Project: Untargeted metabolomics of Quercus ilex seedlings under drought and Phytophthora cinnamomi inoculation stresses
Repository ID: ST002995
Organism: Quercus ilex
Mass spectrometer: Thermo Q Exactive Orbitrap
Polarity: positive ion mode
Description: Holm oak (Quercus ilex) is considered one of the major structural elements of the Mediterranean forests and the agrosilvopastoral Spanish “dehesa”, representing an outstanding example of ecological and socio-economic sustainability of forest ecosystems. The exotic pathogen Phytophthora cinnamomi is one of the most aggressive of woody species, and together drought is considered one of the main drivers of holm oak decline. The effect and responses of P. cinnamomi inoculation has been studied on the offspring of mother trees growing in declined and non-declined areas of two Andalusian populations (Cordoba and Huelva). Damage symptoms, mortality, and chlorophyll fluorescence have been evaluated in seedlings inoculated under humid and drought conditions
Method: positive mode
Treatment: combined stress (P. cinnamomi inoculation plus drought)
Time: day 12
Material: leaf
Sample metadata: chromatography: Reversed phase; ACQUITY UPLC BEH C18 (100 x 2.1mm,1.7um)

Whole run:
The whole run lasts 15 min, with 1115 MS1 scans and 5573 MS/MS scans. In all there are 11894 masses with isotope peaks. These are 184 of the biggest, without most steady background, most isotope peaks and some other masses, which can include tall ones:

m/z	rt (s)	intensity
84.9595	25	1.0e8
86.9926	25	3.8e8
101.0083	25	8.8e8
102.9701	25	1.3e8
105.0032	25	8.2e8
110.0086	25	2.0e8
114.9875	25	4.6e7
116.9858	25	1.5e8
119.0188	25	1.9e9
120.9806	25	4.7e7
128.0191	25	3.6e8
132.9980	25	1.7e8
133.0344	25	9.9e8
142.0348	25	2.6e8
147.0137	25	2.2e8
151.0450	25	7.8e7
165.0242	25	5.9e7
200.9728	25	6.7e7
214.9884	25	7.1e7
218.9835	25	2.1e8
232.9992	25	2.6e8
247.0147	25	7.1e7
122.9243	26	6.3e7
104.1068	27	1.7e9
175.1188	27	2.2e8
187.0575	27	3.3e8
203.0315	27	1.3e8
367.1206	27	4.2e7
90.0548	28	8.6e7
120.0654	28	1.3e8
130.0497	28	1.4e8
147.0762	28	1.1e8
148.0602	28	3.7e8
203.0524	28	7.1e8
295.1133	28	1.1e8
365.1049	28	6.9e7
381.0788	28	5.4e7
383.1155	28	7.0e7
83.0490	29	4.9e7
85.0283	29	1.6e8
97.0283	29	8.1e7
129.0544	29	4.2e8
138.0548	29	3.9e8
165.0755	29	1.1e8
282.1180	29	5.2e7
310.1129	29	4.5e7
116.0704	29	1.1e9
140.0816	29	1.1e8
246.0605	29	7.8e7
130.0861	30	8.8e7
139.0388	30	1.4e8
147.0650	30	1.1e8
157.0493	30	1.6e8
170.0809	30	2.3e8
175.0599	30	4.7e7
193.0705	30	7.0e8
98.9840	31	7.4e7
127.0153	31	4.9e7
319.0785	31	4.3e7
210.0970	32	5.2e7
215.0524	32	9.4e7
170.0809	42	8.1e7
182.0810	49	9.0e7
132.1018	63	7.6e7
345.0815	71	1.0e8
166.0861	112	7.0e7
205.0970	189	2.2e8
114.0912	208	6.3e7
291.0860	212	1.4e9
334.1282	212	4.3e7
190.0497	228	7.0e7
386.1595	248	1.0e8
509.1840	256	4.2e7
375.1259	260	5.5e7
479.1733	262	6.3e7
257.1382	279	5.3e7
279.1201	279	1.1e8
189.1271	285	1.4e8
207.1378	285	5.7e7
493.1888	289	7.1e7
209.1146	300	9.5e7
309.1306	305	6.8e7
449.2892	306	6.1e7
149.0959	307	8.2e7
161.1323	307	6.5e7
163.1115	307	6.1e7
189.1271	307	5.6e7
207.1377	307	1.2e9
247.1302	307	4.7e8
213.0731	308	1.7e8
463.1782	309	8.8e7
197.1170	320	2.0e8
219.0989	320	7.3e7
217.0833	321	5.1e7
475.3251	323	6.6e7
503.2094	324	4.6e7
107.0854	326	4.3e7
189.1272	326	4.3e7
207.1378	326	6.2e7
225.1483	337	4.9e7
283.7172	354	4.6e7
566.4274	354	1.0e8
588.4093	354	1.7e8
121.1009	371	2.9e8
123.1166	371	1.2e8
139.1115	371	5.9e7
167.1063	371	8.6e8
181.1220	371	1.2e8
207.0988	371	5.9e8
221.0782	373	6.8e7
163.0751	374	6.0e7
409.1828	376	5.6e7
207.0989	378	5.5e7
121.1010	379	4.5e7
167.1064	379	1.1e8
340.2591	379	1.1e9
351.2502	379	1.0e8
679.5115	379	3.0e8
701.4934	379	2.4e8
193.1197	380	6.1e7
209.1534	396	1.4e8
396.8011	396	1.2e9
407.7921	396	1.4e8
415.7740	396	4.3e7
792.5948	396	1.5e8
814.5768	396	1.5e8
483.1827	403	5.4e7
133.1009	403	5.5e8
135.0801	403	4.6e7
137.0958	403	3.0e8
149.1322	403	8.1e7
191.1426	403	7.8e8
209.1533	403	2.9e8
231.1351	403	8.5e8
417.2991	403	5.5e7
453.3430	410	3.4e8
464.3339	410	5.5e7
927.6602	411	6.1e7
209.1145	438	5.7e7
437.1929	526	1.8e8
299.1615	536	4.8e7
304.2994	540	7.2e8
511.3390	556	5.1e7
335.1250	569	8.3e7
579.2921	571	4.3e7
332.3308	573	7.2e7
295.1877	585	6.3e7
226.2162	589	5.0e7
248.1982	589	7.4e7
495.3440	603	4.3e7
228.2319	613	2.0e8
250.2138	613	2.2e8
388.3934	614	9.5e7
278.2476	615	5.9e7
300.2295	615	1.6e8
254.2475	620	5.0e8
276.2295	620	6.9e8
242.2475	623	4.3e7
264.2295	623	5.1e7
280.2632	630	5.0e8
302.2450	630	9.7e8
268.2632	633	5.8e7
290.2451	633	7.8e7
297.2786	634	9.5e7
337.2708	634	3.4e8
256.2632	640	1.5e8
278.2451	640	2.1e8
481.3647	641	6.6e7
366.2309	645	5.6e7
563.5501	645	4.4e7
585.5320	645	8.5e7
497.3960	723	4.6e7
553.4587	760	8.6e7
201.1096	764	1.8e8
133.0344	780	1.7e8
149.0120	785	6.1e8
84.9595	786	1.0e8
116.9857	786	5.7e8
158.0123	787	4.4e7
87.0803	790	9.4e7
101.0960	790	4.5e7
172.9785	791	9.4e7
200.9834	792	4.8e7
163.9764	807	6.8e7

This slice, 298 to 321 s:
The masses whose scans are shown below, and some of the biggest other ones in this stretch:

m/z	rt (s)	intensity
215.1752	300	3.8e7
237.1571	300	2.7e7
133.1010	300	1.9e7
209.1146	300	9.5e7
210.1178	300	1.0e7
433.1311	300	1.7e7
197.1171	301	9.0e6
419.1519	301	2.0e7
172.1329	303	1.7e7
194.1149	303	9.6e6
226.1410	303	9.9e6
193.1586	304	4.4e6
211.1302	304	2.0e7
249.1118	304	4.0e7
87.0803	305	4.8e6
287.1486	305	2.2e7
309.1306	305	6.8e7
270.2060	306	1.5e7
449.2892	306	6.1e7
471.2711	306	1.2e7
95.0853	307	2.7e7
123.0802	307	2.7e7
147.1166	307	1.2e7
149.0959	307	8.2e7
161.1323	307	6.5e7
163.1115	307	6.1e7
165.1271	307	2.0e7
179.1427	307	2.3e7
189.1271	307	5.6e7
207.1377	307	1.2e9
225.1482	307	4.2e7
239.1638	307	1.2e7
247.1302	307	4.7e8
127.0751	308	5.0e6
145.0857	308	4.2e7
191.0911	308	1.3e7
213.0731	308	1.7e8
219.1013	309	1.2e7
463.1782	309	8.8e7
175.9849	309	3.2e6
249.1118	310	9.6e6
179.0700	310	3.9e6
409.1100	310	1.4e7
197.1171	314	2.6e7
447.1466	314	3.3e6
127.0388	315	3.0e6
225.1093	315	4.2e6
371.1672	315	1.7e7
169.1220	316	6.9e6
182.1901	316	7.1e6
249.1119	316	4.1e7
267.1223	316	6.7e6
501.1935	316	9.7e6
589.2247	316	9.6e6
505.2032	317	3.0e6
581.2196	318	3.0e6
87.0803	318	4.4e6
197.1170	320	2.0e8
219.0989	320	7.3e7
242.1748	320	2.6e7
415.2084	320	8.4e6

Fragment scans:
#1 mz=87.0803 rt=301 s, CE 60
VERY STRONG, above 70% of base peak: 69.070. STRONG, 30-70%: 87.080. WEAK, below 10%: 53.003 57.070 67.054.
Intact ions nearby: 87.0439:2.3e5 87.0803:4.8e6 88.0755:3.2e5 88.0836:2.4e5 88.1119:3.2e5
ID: C5H11O+; most likely C5H10O as [M+H]+. No structure assigned. Confidence 0.99.
Possible structures for C5H10O [M+H]+ (probability): 0.25 Cyclopentanol, OC1CCCC1; 0.05 2-Methyltetrahydrofuran, CC1CCCO1; 0.04 Isoprenol, C=C(C)CCO; 0.03 Tetrahydropyran, C1CCOCC1; 0.63 not listed
Peak assignments: m/z 87.080 precursor; m/z 69.070 C5H9+; m/z 57.070 C4H9+

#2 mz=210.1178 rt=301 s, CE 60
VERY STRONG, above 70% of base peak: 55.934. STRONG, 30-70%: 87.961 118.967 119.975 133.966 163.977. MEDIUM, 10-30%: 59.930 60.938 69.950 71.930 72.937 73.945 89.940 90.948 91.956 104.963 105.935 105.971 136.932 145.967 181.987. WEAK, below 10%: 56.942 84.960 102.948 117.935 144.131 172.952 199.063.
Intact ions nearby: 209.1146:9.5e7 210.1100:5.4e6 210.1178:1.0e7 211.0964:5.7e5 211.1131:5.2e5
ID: Ion formula probably C10H18NaO3+. What was isolated is the M+1 isotope of that ion.

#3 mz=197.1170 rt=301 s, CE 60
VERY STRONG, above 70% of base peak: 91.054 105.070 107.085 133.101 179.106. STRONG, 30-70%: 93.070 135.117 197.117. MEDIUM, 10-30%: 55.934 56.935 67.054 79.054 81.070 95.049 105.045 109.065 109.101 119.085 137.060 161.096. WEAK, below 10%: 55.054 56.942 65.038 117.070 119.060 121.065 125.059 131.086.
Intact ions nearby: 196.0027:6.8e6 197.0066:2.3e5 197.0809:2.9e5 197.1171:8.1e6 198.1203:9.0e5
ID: Loliolide, C11H16O3, [M+H]+, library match (level 2). SMILES CC1(C)CC(O)CC2(C)OC(=O)C=C12. (Benzofurans).
Peak assignments: m/z 197.117 precursor; m/z 179.106 C11H15O2+; m/z 161.096 C11H13O+; m/z 137.060 C8H9O2+; m/z 135.117 C10H15+; m/z 133.101 C10H13+; m/z 131.086 C10H11+; m/z 121.065 C8H9O+; m/z 119.085 C9H11+; m/z 117.070 C9H9+; m/z 109.101 C8H13+; m/z 109.065 C7H9O+; m/z 107.085 C8H11+; m/z 105.070 C8H9+; m/z 95.049 C6H7O+; m/z 93.070 C7H9+; m/z 91.054 C7H7+; m/z 81.070 C6H9+; m/z 79.054 C6H7+

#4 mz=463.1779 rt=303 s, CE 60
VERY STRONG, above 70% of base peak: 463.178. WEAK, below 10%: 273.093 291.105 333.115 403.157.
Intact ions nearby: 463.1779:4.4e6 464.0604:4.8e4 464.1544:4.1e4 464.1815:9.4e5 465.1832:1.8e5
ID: C18H32NaO12+; most likely C18H32O12 as [M+Na]+. No structure assigned. Confidence 0.97.
Peak assignments: m/z 463.178 precursor; m/z 403.157 C16H28NaO10+; m/z 333.115 C12H22NaO9+; m/z 291.105 C10H20NaO8+

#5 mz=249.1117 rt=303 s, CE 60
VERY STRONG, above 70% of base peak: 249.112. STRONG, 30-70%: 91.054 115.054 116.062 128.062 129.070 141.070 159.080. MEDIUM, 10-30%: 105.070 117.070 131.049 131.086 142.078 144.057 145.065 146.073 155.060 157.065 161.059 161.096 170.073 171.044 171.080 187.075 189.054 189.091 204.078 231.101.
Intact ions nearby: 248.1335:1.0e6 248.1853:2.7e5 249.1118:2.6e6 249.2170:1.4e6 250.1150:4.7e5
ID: The ion is C14H17O4+. Confidence 1.00.
Peak assignments: m/z 249.112 precursor; m/z 231.101 C14H15O3+; m/z 204.078 C12H12O3+•; m/z 189.091 C12H13O2+; m/z 189.054 C11H9O3+; m/z 187.075 C12H11O2+; m/z 171.080 C12H11O+; m/z 171.044 C11H7O2+; m/z 170.073 C12H10O+•; m/z 161.096 C11H13O+; m/z 161.059 C10H9O2+; m/z 159.080 C11H11O+; m/z 157.065 C11H9O+; m/z 146.073 C10H10O+•; m/z 145.065 C10H9O+; m/z 144.057 C10H8O+•; m/z 142.078 C11H10+•; m/z 141.070 C11H9+; m/z 131.086 C10H11+; m/z 131.049 C9H7O+; m/z 129.070 C10H9+; m/z 128.062 C10H8+•; m/z 117.070 C9H9+; m/z 116.062 C9H8+•; m/z 115.054 C9H7+; m/z 105.070 C8H9+; m/z 91.054 C7H7+

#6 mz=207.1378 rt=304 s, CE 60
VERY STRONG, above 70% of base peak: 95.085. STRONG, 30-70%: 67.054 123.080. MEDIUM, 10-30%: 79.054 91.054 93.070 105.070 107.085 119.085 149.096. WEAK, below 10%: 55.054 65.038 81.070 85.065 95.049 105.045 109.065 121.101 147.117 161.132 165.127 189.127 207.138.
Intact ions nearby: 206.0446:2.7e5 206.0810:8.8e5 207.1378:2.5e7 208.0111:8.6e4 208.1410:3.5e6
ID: The ion is C13H19O2+. Confidence 1.00.
Peak assignments: m/z 207.138 precursor; m/z 189.127 C13H17O+; m/z 165.127 C11H17O+; m/z 161.132 C12H17+; m/z 149.096 C10H13O+; m/z 147.117 C11H15+; m/z 123.080 C8H11O+; m/z 121.101 C9H13+; m/z 119.085 C9H11+; m/z 109.065 C7H9O+; m/z 107.085 C8H11+; m/z 105.070 C8H9+; m/z 95.085 C7H11+; m/z 95.049 C6H7O+; m/z 93.070 C7H9+; m/z 91.054 C7H7+; m/z 85.065 C5H9O+; m/z 81.070 C6H9+; m/z 79.054 C6H7+; m/z 67.054 C5H7+; m/z 65.038 C5H5+; m/z 55.054 C4H7+

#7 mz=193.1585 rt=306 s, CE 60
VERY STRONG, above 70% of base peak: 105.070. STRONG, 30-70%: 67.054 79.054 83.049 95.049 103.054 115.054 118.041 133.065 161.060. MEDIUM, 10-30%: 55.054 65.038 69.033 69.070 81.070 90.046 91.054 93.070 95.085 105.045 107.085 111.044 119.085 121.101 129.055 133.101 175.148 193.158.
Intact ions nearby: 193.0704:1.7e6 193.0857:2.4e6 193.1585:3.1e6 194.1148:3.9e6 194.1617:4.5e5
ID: The ion is C13H21O+. Confidence 0.99.
Possible structures for C13H20O [M+H]+ (probability): 0.10 Cycloionone, CC1=CC=C2C(C)(C)CCCC2(C)O1; 0.07 Vitispirane, C=C1C=CCC(C)(C)C12CCC(C)O2; 0.06 1,4,4,7a-tetramethyl-2,4,5,7a-tetrahydro-1H-inden-2-ol, CC1C(O)C=C2C(C)(C)CC=CC21C; 0.03 C=C1C(=O)CCC2C1CCCC2(C)C; 0.74 not listed
Peak assignments: m/z 193.158 precursor; m/z 175.148 C13H19+; m/z 133.101 C10H13+; m/z 121.101 C9H13+; m/z 119.085 C9H11+; m/z 107.085 C8H11+; m/z 105.070 C8H9+; m/z 103.054 C8H7+; m/z 95.085 C7H11+; m/z 95.049 C6H7O+; m/z 93.070 C7H9+; m/z 91.054 C7H7+; m/z 90.046 C7H6+•; m/z 83.049 C5H7O+; m/z 81.070 C6H9+; m/z 79.054 C6H7+; m/z 69.070 C5H9+; m/z 69.033 C4H5O+; m/z 67.054 C5H7+; m/z 65.038 C5H5+; m/z 55.054 C4H7+

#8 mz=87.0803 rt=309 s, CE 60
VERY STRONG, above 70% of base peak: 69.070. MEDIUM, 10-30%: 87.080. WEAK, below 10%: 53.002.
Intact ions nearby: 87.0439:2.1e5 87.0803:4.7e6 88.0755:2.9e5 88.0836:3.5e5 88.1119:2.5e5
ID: C5H11O+; most likely C5H10O as [M+H]+. No structure assigned. Confidence 0.99.
Possible structures for C5H10O [M+H]+ (probability): 0.25 Cyclopentanol, OC1CCCC1; 0.05 2-Methyltetrahydrofuran, CC1CCCO1; 0.04 Isoprenol, C=C(C)CCO; 0.03 Tetrahydropyran, C1CCOCC1; 0.63 not listed
Peak assignments: m/z 87.080 precursor; m/z 69.070 C5H9+

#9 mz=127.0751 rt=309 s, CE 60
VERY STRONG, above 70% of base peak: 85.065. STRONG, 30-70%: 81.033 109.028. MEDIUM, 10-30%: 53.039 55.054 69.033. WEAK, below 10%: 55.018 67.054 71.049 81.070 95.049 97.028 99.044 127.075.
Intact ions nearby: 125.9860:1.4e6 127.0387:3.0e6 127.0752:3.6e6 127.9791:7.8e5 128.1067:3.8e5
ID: C7H11O2+; most likely C7H10O2 as [M+H]+. No structure assigned. Confidence 0.84. The spectrum may be mixed.
Peak assignments: m/z 127.075 precursor; m/z 99.044 C5H7O2+; m/z 97.028 C5H5O2+; m/z 95.049 C6H7O+; m/z 85.065 C5H9O+; m/z 81.070 C6H9+; m/z 81.033 C5H5O+; m/z 71.049 C4H7O+; m/z 69.033 C4H5O+; m/z 67.054 C5H7+; m/z 55.054 C4H7+; m/z 55.018 C3H3O+; m/z 53.039 C4H5+

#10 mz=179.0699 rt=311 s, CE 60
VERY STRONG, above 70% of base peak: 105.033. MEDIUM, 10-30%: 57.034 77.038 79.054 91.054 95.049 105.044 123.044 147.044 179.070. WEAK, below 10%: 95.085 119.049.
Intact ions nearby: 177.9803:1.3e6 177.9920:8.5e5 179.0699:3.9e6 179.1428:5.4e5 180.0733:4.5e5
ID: The ion is C10H11O3+. Confidence 1.00. Class: Benzene and substituted derivatives.
Peak assignments: m/z 179.070 precursor; m/z 147.044 C9H7O2+; m/z 123.044 C7H7O2+; m/z 119.049 C8H7O+; m/z 105.033 C7H5O+; m/z 95.085 C7H11+; m/z 95.049 C6H7O+; m/z 91.054 C7H7+; m/z 79.054 C6H7+; m/z 77.038 C6H5+; m/z 57.034 C3H5O+

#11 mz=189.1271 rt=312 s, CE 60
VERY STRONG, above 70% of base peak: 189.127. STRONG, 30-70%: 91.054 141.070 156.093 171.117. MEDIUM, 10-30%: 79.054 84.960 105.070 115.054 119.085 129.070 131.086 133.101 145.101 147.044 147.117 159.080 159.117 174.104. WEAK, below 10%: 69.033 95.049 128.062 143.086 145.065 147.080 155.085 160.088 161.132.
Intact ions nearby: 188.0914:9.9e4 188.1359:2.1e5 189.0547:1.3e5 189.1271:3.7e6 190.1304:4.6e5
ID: The ion is C13H17O+. May be an in-source fragment. Confidence 1.00.
Peak assignments: m/z 189.127 precursor; m/z 174.104 C12H14O+•; m/z 171.117 C13H15+; m/z 161.132 C12H17+; m/z 160.088 C11H12O+•; m/z 159.117 C12H15+; m/z 159.080 C11H11O+; m/z 156.093 C12H12+•; m/z 155.085 C12H11+; m/z 147.117 C11H15+; m/z 147.080 C10H11O+; m/z 145.101 C11H13+; m/z 145.065 C10H9O+; m/z 143.086 C11H11+; m/z 141.070 C11H9+; m/z 133.101 C10H13+; m/z 131.086 C10H11+; m/z 129.070 C10H9+; m/z 128.062 C10H8+•; m/z 119.085 C9H11+; m/z 115.054 C9H7+; m/z 105.070 C8H9+; m/z 95.049 C6H7O+; m/z 91.054 C7H7+; m/z 79.054 C6H7+; m/z 69.033 C4H5O+

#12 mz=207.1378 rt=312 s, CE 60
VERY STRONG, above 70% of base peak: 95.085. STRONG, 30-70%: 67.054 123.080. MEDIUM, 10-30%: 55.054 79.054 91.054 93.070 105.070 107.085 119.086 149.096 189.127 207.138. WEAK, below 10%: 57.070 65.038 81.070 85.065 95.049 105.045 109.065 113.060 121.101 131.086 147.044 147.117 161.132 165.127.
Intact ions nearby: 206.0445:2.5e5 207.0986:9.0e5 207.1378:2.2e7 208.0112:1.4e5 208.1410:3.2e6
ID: The ion is C13H19O2+. May be an in-source fragment. Confidence 1.00.
Peak assignments: m/z 207.138 precursor; m/z 189.127 C13H17O+; m/z 165.127 C11H17O+; m/z 161.132 C12H17+; m/z 149.096 C10H13O+; m/z 147.117 C11H15+; m/z 131.086 C10H11+; m/z 123.080 C8H11O+; m/z 121.101 C9H13+; m/z 119.086 C9H11+; m/z 113.060 C6H9O2+; m/z 109.065 C7H9O+; m/z 107.085 C8H11+; m/z 105.070 C8H9+; m/z 95.085 C7H11+; m/z 95.049 C6H7O+; m/z 93.070 C7H9+; m/z 91.054 C7H7+; m/z 85.065 C5H9O+; m/z 81.070 C6H9+; m/z 79.054 C6H7+; m/z 67.054 C5H7+; m/z 65.038 C5H5+; m/z 57.070 C4H9+; m/z 55.054 C4H7+

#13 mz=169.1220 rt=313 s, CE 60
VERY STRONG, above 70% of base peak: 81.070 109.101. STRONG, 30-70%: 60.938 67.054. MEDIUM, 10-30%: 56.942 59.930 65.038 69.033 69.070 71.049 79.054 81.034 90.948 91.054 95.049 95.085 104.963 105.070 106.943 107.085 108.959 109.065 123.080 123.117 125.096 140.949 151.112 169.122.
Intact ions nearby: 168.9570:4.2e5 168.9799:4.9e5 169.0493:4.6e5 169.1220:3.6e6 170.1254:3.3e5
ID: The ion is C10H17O2+. Confidence 1.00.
Peak assignments: m/z 169.122 precursor; m/z 151.112 C10H15O+; m/z 125.096 C8H13O+; m/z 123.117 C9H15+; m/z 123.080 C8H11O+; m/z 109.101 C8H13+; m/z 109.065 C7H9O+; m/z 107.085 C8H11+; m/z 105.070 C8H9+; m/z 95.085 C7H11+; m/z 95.049 C6H7O+; m/z 91.054 C7H7+; m/z 81.070 C6H9+; m/z 81.034 C5H5O+; m/z 79.054 C6H7+; m/z 71.049 C4H7O+; m/z 69.070 C5H9+; m/z 69.033 C4H5O+; m/z 67.054 C5H7+; m/z 65.038 C5H5+

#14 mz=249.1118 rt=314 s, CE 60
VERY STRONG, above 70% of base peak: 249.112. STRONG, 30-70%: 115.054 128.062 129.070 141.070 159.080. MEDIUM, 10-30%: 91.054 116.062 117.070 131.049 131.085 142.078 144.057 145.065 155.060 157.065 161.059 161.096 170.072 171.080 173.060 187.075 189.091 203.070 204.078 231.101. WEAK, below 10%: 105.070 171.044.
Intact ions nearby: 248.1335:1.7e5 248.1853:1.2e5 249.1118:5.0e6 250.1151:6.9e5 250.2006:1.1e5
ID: The ion is C14H17O4+. Confidence 1.00.
Peak assignments: m/z 249.112 precursor; m/z 231.101 C14H15O3+; m/z 204.078 C12H12O3+•; m/z 203.070 C12H11O3+; m/z 189.091 C12H13O2+; m/z 187.075 C12H11O2+; m/z 173.060 C11H9O2+; m/z 171.080 C12H11O+; m/z 171.044 C11H7O2+; m/z 170.072 C12H10O+•; m/z 161.096 C11H13O+; m/z 161.059 C10H9O2+; m/z 159.080 C11H11O+; m/z 157.065 C11H9O+; m/z 145.065 C10H9O+; m/z 144.057 C10H8O+•; m/z 142.078 C11H10+•; m/z 141.070 C11H9+; m/z 131.085 C10H11+; m/z 131.049 C9H7O+; m/z 129.070 C10H9+; m/z 128.062 C10H8+•; m/z 117.070 C9H9+; m/z 116.062 C9H8+•; m/z 115.054 C9H7+; m/z 105.070 C8H9+; m/z 91.054 C7H7+

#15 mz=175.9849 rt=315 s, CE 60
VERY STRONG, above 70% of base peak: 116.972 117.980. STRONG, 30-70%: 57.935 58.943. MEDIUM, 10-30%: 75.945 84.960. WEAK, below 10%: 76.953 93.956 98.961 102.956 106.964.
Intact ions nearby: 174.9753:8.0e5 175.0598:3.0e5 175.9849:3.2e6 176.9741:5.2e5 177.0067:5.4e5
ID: Reads as inorganic or metal-containing ion. Confidence 0.80.

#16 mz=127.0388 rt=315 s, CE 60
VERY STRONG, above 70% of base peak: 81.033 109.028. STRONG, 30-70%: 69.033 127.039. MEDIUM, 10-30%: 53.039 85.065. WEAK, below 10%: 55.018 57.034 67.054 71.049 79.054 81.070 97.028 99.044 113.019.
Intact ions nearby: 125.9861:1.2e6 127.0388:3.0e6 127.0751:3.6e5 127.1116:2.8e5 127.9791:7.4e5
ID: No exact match. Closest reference: 3,4-dihydroxyphenylglycol, OCC(O)c1ccc(O)c(O)c1 ([M+H-H2O]+ 153.0546), shifted by -26.0157 (-C2H2). Ion formula C6H7O3+. The link is tentative.
Peak assignments: m/z 127.039 precursor; m/z 109.028 C6H5O2+; m/z 99.044 C5H7O2+; m/z 97.028 C5H5O2+; m/z 81.033 C5H5O+; m/z 71.049 C4H7O+; m/z 69.033 C4H5O+; m/z 57.034 C3H5O+; m/z 53.039 C4H5+

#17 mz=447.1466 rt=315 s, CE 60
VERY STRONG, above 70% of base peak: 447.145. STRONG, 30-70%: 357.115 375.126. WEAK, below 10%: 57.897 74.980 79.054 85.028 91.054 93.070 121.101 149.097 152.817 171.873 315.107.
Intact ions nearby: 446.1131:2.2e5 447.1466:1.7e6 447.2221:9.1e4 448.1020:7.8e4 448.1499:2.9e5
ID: C17H28NaO12+; most likely C17H28O12 as [M+Na]+. No structure assigned. Confidence 0.90.
Possible structures for C17H28O12 [M+Na]+ (probability): 0.10 CC(O)C(=O)OCC(COC(=O)C(C)O)(COC(=O)C(C)O)COC(=O)C(C)O; 0.08 O=C(O)CCOCC(COCCC(=O)O)(COCCC(=O)O)COCCC(=O)O; 0.82 not listed
Peak assignments: m/z 447.145 precursor; m/z 375.126 C14H24NaO10+; m/z 357.115 C14H22NaO9+; m/z 315.107 C14H19O8+; m/z 149.097 C10H13O+; m/z 121.101 C9H13+; m/z 93.070 C7H9+; m/z 91.054 C7H7+; m/z 85.028 C4H5O2+; m/z 79.054 C6H7+

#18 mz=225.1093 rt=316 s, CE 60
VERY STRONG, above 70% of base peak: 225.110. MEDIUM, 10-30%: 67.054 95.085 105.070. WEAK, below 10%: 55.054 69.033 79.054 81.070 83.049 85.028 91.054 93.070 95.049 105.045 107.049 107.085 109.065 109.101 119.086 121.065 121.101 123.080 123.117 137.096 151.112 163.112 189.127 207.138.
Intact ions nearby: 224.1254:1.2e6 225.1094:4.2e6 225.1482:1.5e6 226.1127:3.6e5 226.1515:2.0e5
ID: C10H18NaO4+; most likely C10H18O4 as [M+Na]+. No structure assigned. Confidence 0.93.
Peak assignments: m/z 225.110 precursor; m/z 151.112 C10H15O+; m/z 137.096 C9H13O+; m/z 123.117 C9H15+; m/z 123.080 C8H11O+; m/z 121.101 C9H13+; m/z 121.065 C8H9O+; m/z 119.086 C9H11+; m/z 109.101 C8H13+; m/z 109.065 C7H9O+; m/z 107.085 C8H11+; m/z 107.049 C7H7O+; m/z 105.070 C8H9+; m/z 95.085 C7H11+; m/z 95.049 C6H7O+; m/z 93.070 C7H9+; m/z 91.054 C7H7+; m/z 85.028 C4H5O2+; m/z 83.049 C5H7O+; m/z 81.070 C6H9+; m/z 79.054 C6H7+; m/z 69.033 C4H5O+; m/z 67.054 C5H7+; m/z 55.054 C4H7+

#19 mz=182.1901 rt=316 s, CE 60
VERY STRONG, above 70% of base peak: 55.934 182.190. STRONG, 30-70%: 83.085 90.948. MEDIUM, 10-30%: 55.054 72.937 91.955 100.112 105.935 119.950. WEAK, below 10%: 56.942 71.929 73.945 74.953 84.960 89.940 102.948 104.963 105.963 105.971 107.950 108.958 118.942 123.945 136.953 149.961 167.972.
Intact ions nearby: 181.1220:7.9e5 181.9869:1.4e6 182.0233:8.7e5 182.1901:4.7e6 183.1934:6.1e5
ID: Ion formula probably C12H24N+.

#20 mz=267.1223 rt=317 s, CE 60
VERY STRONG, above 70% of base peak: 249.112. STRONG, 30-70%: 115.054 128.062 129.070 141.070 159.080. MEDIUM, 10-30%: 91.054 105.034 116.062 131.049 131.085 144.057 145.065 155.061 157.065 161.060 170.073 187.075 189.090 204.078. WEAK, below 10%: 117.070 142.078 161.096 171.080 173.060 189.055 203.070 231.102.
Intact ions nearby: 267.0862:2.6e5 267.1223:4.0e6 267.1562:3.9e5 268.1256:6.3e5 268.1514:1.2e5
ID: C14H19O5+; most likely C14H18O5 as [M+H]+. No structure assigned. Confidence 0.96.
Peak assignments: m/z 249.112 C14H17O4+; m/z 231.102 C14H15O3+; m/z 204.078 C12H12O3+•; m/z 203.070 C12H11O3+; m/z 189.090 C12H13O2+; m/z 189.055 C11H9O3+; m/z 187.075 C12H11O2+; m/z 173.060 C11H9O2+; m/z 171.080 C12H11O+; m/z 170.073 C12H10O+•; m/z 161.096 C11H13O+; m/z 161.060 C10H9O2+; m/z 159.080 C11H11O+; m/z 157.065 C11H9O+; m/z 145.065 C10H9O+; m/z 144.057 C10H8O+•; m/z 141.070 C11H9+; m/z 131.085 C10H11+; m/z 131.049 C9H7O+; m/z 129.070 C10H9+; m/z 128.062 C10H8+•; m/z 117.070 C9H9+; m/z 116.062 C9H8+•; m/z 115.054 C9H7+; m/z 105.034 C7H5O+; m/z 91.054 C7H7+

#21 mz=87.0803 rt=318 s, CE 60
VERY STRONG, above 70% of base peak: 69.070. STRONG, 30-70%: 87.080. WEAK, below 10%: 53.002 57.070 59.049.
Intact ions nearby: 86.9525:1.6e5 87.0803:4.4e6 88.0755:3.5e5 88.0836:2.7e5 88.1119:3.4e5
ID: C5H11O+; most likely C5H10O as [M+H]+. No structure assigned. Confidence 0.99.
Possible structures for C5H10O [M+H]+ (probability): 0.25 Cyclopentanol, OC1CCCC1; 0.05 2-Methyltetrahydrofuran, CC1CCCO1; 0.04 Isoprenol, C=C(C)CCO; 0.03 Tetrahydropyran, C1CCOCC1; 0.63 not listed
Peak assignments: m/z 87.080 precursor; m/z 69.070 C5H9+; m/z 59.049 C3H7O+; m/z 57.070 C4H9+

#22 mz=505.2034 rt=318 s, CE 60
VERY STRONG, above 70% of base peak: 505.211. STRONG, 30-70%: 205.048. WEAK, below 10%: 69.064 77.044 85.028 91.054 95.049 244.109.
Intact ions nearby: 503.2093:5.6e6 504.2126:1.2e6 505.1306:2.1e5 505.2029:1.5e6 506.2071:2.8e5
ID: Ranked ion formulas (unconfirmed): C24H34NaO10+ 0.58; C19H38O13P+ 0.37. The first would be C24H34O10 as [M+Na]+. Under C24H34NaO10+: fragments: 205.048 C9H10NaO4+, 95.049 C6H7O+, 91.054 C7H7+, 85.028 C4H5O2+.

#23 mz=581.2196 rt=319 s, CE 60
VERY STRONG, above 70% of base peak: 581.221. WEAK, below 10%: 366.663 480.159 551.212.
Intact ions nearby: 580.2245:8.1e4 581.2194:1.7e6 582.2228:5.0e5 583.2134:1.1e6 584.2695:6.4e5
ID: Ion formula probably C26H38NaO13+.

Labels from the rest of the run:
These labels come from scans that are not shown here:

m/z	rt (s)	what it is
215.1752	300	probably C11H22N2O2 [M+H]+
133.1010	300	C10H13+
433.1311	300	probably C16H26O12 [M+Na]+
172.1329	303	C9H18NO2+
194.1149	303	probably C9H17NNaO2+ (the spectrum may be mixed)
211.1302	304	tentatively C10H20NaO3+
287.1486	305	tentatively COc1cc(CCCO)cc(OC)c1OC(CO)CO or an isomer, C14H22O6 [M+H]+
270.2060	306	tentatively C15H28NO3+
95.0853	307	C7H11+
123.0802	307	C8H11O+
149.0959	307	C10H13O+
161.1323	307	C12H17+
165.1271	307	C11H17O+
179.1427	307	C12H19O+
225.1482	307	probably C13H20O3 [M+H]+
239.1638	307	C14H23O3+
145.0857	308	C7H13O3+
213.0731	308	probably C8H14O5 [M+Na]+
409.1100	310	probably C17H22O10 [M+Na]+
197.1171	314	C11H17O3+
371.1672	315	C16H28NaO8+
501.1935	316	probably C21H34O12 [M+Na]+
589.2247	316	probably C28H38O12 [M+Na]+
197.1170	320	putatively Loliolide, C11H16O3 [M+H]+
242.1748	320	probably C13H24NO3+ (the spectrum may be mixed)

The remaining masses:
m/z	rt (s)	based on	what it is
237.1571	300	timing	probably [M+Na]+ of the molecule that gives 215.1752 (C11H22N2O2)
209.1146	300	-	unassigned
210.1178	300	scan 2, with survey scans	probably an isotope peak of 209.1146
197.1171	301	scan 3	putatively Loliolide, C11H16O3 [M+H]+
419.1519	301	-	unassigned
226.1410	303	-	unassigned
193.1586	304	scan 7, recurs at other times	C13H21O+ (perhaps background, or a peak's tail)
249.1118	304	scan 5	C14H17O4+
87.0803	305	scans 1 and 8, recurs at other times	probably C5H10O [M+H]+ (perhaps background, or a peak's tail)
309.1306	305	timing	probably [M+Na]+ of the molecule that gives 287.1486 (tentatively COc1cc(CCCO)cc(OC)c1OC(CO)CO or an isomer)
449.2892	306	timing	probably [2M+H]+ of the molecule that gives 225.1482 (C13H20O3)
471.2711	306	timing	probably [2M+Na]+ of the molecule that gives 225.1482 (C13H20O3)
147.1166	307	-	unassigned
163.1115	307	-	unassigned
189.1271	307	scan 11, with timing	probably [M+H-2H2O]+ of the molecule that gives 225.1482 (C13H20O3)
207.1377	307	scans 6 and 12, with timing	probably [M+H-H2O]+ of the molecule that gives 225.1482 (C13H20O3)
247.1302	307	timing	probably [M+Na]+ of the molecule that gives 225.1482 (C13H20O3)
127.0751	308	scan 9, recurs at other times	probably C7H10O2 [M+H]+ (the spectrum may be mixed) (perhaps background, or a peak's tail)
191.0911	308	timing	probably [M+H]+ of the molecule that gives 213.0731 (C8H14O5)
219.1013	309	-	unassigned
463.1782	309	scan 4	probably C18H32O12 [M+Na]+
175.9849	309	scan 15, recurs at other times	probably an inorganic or metal-containing ion (perhaps background, or a peak's tail)
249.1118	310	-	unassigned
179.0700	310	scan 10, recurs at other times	C10H11O3+ (perhaps background, or a peak's tail)
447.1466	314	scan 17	probably C17H28O12 [M+Na]+
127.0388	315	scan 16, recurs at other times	C6H7O3+ (perhaps background, or a peak's tail)
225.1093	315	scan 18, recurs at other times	probably C10H18O4 [M+Na]+ (perhaps background, or a peak's tail)
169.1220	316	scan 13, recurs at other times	C10H17O2+ (perhaps background, or a peak's tail)
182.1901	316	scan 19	tentatively C12H24N+
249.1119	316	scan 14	C14H17O4+
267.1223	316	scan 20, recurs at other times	probably C14H18O5 [M+H]+ (perhaps background, or a peak's tail)
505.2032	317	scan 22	unassigned
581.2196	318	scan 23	tentatively C26H38NaO13+
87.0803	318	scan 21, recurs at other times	probably C5H10O [M+H]+ (perhaps background, or a peak's tail)
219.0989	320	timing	probably [M+Na]+ of the molecule that gives 197.1170 (putatively Loliolide)
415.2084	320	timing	probably [2M+Na]+ of the molecule that gives 197.1170 (putatively Loliolide)

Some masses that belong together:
- At 300 s, 2 masses probably come from one molecule, C11H22N2O2: 215.1752 [M+H]+ and 237.1571 [M+Na]+.
- At 305 s, 2 masses probably come from one molecule, tentatively COc1cc(CCCO)cc(OC)c1OC(CO)CO or an isomer (C14H22O6): 287.1486 [M+H]+ and 309.1306 [M+Na]+.
- At 307 s, 6 masses probably come from one molecule, C13H20O3: 225.1482 [M+H]+, 247.1302 [M+Na]+, 207.1377 [M+H-H2O]+, 189.1271 [M+H-2H2O]+, 449.2892 [2M+H]+ and 471.2711 [2M+Na]+.
- At 308 s, 2 masses probably come from one molecule, C8H14O5: 213.0731 [M+Na]+ and 191.0911 [M+H]+.
- At 320 s, 3 masses probably come from one molecule, putatively Loliolide (C11H16O3): 197.1170 [M+H]+, 219.0989 [M+Na]+ and 415.2084 [2M+Na]+.